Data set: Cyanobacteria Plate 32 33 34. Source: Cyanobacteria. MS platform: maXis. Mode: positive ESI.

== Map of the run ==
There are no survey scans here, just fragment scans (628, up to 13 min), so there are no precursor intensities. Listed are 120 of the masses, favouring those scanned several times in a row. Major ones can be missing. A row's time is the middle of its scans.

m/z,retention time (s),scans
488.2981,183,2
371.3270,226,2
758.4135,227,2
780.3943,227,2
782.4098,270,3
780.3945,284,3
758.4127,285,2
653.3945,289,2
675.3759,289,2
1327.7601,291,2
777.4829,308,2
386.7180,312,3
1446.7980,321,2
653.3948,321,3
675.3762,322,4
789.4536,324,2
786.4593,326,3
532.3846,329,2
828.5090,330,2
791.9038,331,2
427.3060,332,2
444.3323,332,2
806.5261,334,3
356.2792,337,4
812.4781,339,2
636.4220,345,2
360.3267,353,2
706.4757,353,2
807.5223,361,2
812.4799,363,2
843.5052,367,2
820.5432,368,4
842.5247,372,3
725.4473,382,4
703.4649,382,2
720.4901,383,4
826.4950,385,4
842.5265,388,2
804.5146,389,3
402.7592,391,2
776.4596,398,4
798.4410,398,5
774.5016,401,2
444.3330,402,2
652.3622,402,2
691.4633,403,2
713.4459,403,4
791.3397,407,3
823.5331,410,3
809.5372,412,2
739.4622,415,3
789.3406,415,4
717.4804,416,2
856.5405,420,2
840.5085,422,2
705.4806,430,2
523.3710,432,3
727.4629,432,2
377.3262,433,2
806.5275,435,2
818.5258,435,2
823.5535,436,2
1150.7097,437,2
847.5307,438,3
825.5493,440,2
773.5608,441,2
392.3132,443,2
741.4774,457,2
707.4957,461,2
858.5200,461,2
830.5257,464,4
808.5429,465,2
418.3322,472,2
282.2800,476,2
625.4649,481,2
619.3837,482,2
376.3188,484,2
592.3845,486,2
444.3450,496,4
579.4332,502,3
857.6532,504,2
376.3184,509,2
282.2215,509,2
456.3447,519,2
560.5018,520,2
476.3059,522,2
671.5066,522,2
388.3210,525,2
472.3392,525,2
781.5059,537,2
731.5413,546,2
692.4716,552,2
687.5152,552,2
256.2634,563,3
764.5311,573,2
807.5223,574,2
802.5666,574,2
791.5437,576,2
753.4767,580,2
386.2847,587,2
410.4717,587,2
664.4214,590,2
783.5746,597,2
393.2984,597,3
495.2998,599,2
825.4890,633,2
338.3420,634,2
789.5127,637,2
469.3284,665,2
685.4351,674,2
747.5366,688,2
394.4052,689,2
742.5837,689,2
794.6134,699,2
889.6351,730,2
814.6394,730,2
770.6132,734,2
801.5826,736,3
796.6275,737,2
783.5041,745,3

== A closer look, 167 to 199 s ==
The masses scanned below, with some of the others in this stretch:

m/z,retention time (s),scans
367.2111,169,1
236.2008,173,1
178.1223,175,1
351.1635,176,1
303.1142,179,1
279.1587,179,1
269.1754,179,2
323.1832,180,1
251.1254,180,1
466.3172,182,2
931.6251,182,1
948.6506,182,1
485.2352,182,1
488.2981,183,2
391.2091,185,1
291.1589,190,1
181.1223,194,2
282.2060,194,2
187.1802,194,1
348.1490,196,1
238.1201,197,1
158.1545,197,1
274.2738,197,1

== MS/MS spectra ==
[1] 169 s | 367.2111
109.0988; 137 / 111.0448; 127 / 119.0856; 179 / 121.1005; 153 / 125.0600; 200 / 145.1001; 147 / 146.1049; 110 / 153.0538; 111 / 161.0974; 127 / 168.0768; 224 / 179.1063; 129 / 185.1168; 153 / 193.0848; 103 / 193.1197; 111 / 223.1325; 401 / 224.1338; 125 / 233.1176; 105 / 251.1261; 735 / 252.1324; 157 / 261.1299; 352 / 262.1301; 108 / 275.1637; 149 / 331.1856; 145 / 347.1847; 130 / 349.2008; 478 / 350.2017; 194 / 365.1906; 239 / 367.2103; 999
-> Best ion formula, uncertain: C20H31O6+.
Fragment ions:
- 111.0448: C6H7O2+
- 119.0856: C9H11+
- 121.1005: C9H13+
- 125.0600: C7H9O2+
- 145.1001: C11H13+
- 153.0538: C8H9O3+
- 179.1063: C11H15O2+
- 185.1168: C10H17O3+
- 193.0848: C11H13O3+
- 223.1325: C13H19O3+
- 233.1176: C14H17O3+
- 251.1261: C14H19O4+
- 275.1637: C17H23O3+ loss of C3H8O3
- 349.2008: C20H29O5+ loss of H2O
- 367.2103: C20H31O6+ (precursor)

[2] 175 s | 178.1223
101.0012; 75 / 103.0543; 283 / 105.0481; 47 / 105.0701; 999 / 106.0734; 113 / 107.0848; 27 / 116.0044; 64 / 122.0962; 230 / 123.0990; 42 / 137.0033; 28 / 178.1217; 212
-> [M+H]+ of C11H15NO, probably N-Phenethylpropionamide, CCC(=O)NCCc1ccccc1. Class: Benzene and substituted derivatives.
Fragment ions:
- 103.0543: C8H7+ loss of C3H9NO
- 105.0701: C8H9+ (*CCc1ccccc1)
- 122.0962: C8H12N+ (*NCCc1ccccc1)
- 178.1217: C11H16NO+ (precursor)
Candidates for C11H15NO [M+H]+, with the chance of each:
- 0.72 N-Phenethylpropionamide, CCC(=O)NCCc1ccccc1
- 0.28 something else

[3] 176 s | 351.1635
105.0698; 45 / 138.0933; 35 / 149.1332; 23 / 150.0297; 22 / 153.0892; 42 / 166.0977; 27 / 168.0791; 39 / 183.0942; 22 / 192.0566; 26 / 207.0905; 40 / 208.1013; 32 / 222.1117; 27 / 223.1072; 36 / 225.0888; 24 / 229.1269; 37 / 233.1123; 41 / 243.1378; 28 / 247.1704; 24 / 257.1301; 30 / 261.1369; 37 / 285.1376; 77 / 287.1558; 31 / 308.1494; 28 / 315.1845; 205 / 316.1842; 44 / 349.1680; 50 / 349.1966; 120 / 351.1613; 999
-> Best ion formula, uncertain: C22H24ClN2+.

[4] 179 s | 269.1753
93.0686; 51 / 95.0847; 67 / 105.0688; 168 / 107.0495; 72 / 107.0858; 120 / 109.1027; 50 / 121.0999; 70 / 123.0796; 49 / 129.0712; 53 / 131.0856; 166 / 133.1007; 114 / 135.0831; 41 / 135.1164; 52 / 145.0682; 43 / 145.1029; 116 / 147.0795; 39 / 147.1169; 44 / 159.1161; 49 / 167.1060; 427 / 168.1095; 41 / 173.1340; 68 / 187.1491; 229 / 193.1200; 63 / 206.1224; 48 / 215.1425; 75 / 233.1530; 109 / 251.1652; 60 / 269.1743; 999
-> The ion is C15H25O4+.
Fragment ions:
- 95.0847: C7H11+
- 105.0688: C8H9+
- 107.0495: C7H7O+
- 107.0858: C8H11+
- 123.0796: C8H11O+
- 131.0856: C10H11+
- 133.1007: C10H13+
- 135.1164: C10H15+
- 147.0795: C10H11O+
- 147.1169: C11H15+
- 159.1161: C12H15+
- 167.1060: C10H15O2+
- 187.1491: C14H19+
- 215.1425: C15H19O+ loss of 3 H2O
- 233.1530: C15H21O2+ loss of 2 H2O
- 251.1652: C15H23O3+ loss of H2O
- 269.1743: C15H25O4+ (precursor)

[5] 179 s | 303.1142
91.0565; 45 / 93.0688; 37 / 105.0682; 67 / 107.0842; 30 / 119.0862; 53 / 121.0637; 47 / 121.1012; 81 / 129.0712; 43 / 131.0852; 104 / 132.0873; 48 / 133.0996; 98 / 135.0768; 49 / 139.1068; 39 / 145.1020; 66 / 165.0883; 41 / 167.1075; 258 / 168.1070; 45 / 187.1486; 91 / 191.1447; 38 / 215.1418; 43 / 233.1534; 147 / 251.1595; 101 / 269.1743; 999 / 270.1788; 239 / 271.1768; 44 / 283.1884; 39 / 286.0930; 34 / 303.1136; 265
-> By mass alone: 145.1020 C11H13+, 131.0852 C10H11+, 121.1012 C9H13+, 119.0862 C9H11+.

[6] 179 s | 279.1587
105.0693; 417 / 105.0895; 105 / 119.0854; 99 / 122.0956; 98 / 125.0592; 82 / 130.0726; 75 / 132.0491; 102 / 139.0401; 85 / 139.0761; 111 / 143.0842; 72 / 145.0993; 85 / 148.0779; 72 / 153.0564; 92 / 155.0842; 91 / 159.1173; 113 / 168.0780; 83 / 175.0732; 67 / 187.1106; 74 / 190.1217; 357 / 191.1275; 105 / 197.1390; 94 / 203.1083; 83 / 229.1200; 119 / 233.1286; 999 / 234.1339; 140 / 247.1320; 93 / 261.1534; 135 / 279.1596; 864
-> Best ion formula, uncertain: C16H23O4+.

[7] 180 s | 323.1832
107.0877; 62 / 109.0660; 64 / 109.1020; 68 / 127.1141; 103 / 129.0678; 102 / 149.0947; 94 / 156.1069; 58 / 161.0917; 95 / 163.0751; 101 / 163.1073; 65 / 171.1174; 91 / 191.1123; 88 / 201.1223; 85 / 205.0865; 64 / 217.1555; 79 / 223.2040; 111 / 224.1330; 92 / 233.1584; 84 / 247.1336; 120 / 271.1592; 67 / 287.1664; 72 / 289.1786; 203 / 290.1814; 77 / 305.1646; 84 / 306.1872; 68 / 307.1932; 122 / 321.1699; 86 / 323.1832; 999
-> Best ion formula, uncertain: C16H28NaO5+.

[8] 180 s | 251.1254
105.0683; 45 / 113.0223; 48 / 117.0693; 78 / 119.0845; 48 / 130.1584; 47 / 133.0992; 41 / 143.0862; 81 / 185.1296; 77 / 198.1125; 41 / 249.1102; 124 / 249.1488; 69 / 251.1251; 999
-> The ion is C12H20NaO4+.

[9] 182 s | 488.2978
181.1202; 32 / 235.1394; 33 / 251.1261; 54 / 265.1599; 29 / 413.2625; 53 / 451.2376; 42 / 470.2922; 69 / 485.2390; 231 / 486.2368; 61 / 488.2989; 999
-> The ion is C26H43NNaO6+. A better scan would help confirm this.

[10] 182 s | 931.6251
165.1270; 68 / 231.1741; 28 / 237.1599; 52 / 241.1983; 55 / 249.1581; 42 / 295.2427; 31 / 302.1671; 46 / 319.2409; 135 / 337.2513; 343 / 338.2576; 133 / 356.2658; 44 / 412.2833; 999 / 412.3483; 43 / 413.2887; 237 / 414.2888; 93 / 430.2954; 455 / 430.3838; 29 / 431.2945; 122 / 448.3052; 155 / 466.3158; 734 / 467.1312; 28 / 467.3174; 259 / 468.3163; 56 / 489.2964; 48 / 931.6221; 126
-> The ion is C52H87N2O12+. Class: Steroids and steroid derivatives.
Fragment ions:
- 165.1270: C11H17O+
- 237.1599: C13H21N2O2+
- 249.1581: C14H21N2O2+
- 319.2409: C24H31+
- 337.2513: C24H33O+
- 412.2833: C26H38NO3+
- 430.2954: C26H40NO4+
- 431.2945: C30H39O2+
- 448.3052: C26H42NO5+
- 466.3158: C26H44NO6+
- 468.3163: C22H46NO9+
- 931.6221: C52H87N2O12+ (precursor)

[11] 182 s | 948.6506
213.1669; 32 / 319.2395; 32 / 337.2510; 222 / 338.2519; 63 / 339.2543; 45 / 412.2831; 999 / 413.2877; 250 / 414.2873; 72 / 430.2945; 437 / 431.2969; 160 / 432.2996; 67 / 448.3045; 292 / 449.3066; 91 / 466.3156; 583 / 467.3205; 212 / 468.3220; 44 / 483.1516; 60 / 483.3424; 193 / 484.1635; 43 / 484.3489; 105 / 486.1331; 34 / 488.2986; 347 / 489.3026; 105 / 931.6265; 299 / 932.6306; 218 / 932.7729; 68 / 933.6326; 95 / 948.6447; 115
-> The ion is C52H90N3O12+. Another ion of the same compound would help confirm this.
Fragment ions:
- 430.2945: C26H40NO4+
- 466.3156: C26H44NO6+
- 483.3424: C26H47N2O6+
- 484.3489: C23H50NO9+
- 931.6265: C52H87N2O12+ loss of NH3
- 932.6306: C52H88N2O12+•
- 948.6447: C52H90N3O12+ (precursor)

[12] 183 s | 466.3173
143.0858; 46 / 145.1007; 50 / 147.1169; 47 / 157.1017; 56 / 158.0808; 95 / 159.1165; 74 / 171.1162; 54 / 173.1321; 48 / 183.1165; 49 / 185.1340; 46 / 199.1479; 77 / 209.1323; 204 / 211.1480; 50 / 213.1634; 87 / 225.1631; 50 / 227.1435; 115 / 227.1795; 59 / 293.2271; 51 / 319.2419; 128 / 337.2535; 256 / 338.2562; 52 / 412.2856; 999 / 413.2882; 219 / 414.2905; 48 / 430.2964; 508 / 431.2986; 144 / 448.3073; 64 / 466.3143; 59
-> [M+H]+, C26H43NO6, C(=O)(O)CNC(=O)CCC(C)C1CCC2C3C(O)CC4CC(O)CCC4(C)C3CC(O)C12C, glycocholic acid [level 2].
Fragment ions:
- 157.1017: C12H13+
- 158.0808: C7H12NO3+ (*C(C)CCC(=O)NCC(=O)O)
- 159.1165: C12H15+
- 171.1162: C13H15+
- 173.1321: C13H17+
- 183.1165: C14H15+
- 199.1479: C15H19+
- 209.1323: C16H17+
- 211.1480: C16H19+
- 213.1634: C16H21+
- 225.1631: C17H21+
- 227.1435: C16H19O+
- 227.1795: C17H23+
- 319.2419: C24H31+
- 337.2535: C24H33O+
- 412.2856: C26H38NO3+ loss of 3 H2O
- 430.2964: C26H40NO4+ loss of 2 H2O
- 448.3073: C26H42NO5+ loss of H2O
- 466.3143: C26H44NO6+ (precursor)

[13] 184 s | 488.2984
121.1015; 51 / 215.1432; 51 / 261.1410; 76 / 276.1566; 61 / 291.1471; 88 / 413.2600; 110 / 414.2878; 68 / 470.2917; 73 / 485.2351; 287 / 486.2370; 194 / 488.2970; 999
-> Comes out with scan 12, and together they fit one molecule, C26H43NO6, as [M+H]+ there and [M+Na]+ here. The ion is then C26H43NNaO6+.

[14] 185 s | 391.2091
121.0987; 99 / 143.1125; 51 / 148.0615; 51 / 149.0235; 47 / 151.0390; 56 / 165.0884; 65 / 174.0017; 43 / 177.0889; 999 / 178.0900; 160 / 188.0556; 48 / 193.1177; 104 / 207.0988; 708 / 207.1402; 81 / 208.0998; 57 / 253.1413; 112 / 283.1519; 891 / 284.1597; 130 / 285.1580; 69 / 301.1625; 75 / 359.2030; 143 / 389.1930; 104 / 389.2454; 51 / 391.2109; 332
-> Best ion formula, uncertain: C20H32NaO6+.
Fragment ions:
- 149.0235: C8H5O3+
- 151.0390: C8H7O3+
- 165.0884: C8H14NaO2+
- 177.0889: C9H14NaO2+
- 207.0988: C10H16NaO3+
- 253.1413: C12H22NaO4+
- 283.1519: C13H24NaO5+
- 391.2109: C20H32NaO6+ (precursor)

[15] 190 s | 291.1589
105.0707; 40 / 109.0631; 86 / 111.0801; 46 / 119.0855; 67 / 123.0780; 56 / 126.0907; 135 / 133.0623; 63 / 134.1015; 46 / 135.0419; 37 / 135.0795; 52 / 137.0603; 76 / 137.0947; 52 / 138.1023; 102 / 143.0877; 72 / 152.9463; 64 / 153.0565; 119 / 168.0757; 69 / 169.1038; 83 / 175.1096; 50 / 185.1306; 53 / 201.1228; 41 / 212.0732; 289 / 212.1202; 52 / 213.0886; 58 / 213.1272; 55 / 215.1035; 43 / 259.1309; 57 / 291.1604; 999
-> The ion is C17H23O4+. A better scan would help confirm this.

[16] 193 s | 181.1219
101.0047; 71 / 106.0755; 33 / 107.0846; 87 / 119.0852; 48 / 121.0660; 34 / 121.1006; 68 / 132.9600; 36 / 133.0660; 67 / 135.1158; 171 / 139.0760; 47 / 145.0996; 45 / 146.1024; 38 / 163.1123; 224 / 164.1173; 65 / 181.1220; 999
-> [M+H]+ of C11H16O2, probably Dihydroactinidiolide, CC1(C)CCCC2(C)OC(=O)C=C12.
Fragment ions:
- 107.0846: C8H11+ loss of C3H6O2
- 119.0852: C9H11+ loss of C2H6O2
- 121.1006: C9H13+ loss of C2H4O2
- 135.1158: C10H15+ loss of CH2O2
- 139.0760: C8H11O2+ loss of C3H6
- 163.1123: C11H15O+ loss of H2O
- 181.1220: C11H17O2+ (precursor)
Candidates for C11H16O2 [M+H]+, with the chance of each:
- 0.71 Dihydroactinidiolide, CC1(C)CCCC2(C)OC(=O)C=C12
- 0.06 3,6,6-trimethyl-4,5,7,7a-tetrahydro-1-benzofuran-2-one, CC1=C2CCC(C)(C)CC2OC1=O
- 0.05 3,4-dimethyl-1-oxaspiro[4.5]dec-3-en-2-one, CC1=C(C)C2(CCCCC2)OC1=O
- 0.18 something else

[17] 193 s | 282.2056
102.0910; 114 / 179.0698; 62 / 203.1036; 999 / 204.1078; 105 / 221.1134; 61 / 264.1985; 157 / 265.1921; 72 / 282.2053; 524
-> The ion is C16H28NO3+. A better scan would help confirm this. Some main peaks are unassigned, so the spectrum may be mixed.

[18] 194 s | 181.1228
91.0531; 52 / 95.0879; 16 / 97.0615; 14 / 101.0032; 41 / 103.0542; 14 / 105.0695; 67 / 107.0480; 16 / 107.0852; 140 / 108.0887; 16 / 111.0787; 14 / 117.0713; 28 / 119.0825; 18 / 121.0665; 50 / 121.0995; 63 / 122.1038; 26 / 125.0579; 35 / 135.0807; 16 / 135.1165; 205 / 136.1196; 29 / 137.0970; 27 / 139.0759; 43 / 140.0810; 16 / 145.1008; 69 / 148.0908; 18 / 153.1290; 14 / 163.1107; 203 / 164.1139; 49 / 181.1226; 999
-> [M+H]+ of C11H16O2, probably Dihydroactinidiolide, CC1(C)CCCC2(C)OC(=O)C=C12.
Fragment ions:
- 91.0531: C7H7+ loss of C4H10O2
- 103.0542: C8H7+
- 105.0695: C8H9+ loss of C3H8O2
- 107.0480: C7H7O+ loss of C4H10O
- 107.0852: C8H11+ loss of C3H6O2
- 135.0807: C9H11O+ loss of C2H6O
- 135.1165: C10H15+ loss of CH2O2
- 137.0970: C9H13O+ loss of C2H4O
- 139.0759: C8H11O2+ loss of C3H6
- 145.1008: C11H13+ loss of 2 H2O
- 163.1107: C11H15O+ loss of H2O
- 181.1226: C11H17O2+ (precursor)
Candidates for C11H16O2 [M+H]+, with the chance of each:
- 0.74 Dihydroactinidiolide, CC1(C)CCCC2(C)OC(=O)C=C12
- 0.06 3,6,6-trimethyl-4,5,7,7a-tetrahydro-1-benzofuran-2-one, CC1=C2CCC(C)(C)CC2OC1=O
- 0.05 3,4-dimethyl-1-oxaspiro[4.5]dec-3-en-2-one, CC1=C(C)C2(CCCCC2)OC1=O
- 0.15 something else

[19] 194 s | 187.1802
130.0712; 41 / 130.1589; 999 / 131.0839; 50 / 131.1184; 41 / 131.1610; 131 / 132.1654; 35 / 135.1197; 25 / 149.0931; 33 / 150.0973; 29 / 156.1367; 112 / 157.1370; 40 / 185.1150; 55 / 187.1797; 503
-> Best ion formula, uncertain: C10H23N2O+. The call may need more than this one scan.
Fragment ions:
- 130.1589: C8H20N+ loss of C2H3NO
- 131.1184: C6H15N2O+ loss of C4H8
- 187.1797: C10H23N2O+ (precursor)
Candidates for C10H22N2O [M+H]+, with the chance of each:
- 0.10 1,1-dibutyl-3-methylurea, CCCCN(CCCC)C(=O)NC
- 0.90 something else

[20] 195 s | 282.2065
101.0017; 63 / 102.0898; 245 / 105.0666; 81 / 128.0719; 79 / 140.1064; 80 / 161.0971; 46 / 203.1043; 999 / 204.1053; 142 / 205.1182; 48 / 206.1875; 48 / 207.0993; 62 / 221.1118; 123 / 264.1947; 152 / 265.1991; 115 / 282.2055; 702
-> The ion is C16H28NO3+. A better scan would help confirm this. Some main peaks are unassigned, so the spectrum may be mixed.

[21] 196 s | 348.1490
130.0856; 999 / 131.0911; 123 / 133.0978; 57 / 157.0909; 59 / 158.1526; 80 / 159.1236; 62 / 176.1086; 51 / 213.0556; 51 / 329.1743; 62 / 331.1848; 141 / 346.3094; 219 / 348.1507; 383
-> No confident match or formula.

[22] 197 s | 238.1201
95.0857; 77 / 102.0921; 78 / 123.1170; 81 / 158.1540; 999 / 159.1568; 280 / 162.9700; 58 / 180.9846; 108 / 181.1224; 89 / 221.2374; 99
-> The ion is C14H17NNaO+. Another ion of the same compound would help confirm this. Some main peaks are unassigned, so the spectrum may be mixed.

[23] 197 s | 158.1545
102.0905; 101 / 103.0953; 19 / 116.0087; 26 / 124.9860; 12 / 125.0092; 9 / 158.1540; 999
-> C9H20NO+; most likely C9H19NO as [M+H]+. No structure assigned.
Fragment ions:
- 102.0905: C5H12NO+ loss of C4H8
- 158.1540: C9H20NO+ (precursor)

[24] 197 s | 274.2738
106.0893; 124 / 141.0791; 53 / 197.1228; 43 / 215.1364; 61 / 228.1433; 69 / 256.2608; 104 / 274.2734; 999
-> Best ion formula, uncertain: C16H36NO2+.

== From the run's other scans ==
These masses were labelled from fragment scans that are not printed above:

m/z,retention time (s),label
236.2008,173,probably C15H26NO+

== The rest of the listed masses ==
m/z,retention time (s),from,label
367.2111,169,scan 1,tentatively C20H31O6+
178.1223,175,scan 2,"likely N-Phenethylpropionamide, C11H15NO [M+H]+"
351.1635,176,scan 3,tentatively C22H24ClN2+
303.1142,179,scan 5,not assigned
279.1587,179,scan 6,tentatively C16H23O4+
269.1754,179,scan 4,C15H25O4+
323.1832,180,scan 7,tentatively C16H28NaO5+
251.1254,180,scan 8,probably C12H20NaO4+
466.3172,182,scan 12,"putatively glycocholic acid, C26H43NO6 [M+H]+"
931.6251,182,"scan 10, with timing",probably [2M+H]+ of the molecule that gives 466.3172 (putatively glycocholic acid)
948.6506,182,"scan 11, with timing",probably [2M+NH4]+ of the molecule that gives 466.3172 (putatively glycocholic acid)
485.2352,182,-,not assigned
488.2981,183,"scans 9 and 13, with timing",probably [M+Na]+ of the molecule that gives 466.3172 (putatively glycocholic acid)
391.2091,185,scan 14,tentatively C20H32NaO6+
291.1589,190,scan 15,probably C17H23O4+
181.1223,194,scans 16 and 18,"likely Dihydroactinidiolide, C11H16O2 [M+H]+"
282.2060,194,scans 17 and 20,probably C16H28NO3+ (the spectrum may be mixed)
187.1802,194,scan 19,tentatively C10H23N2O+
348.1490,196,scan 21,not assigned
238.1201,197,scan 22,probably C14H17NNaO+ (the spectrum may be mixed)
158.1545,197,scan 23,probably C9H19NO [M+H]+
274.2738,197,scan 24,tentatively C16H36NO2+

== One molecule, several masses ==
- At 182 s, 4 masses probably come from one molecule, putatively glycocholic acid (C26H43NO6): 466.3172 [M+H]+, 488.2981 [M+Na]+, 931.6251 [2M+H]+ and 948.6506 [2M+NH4]+.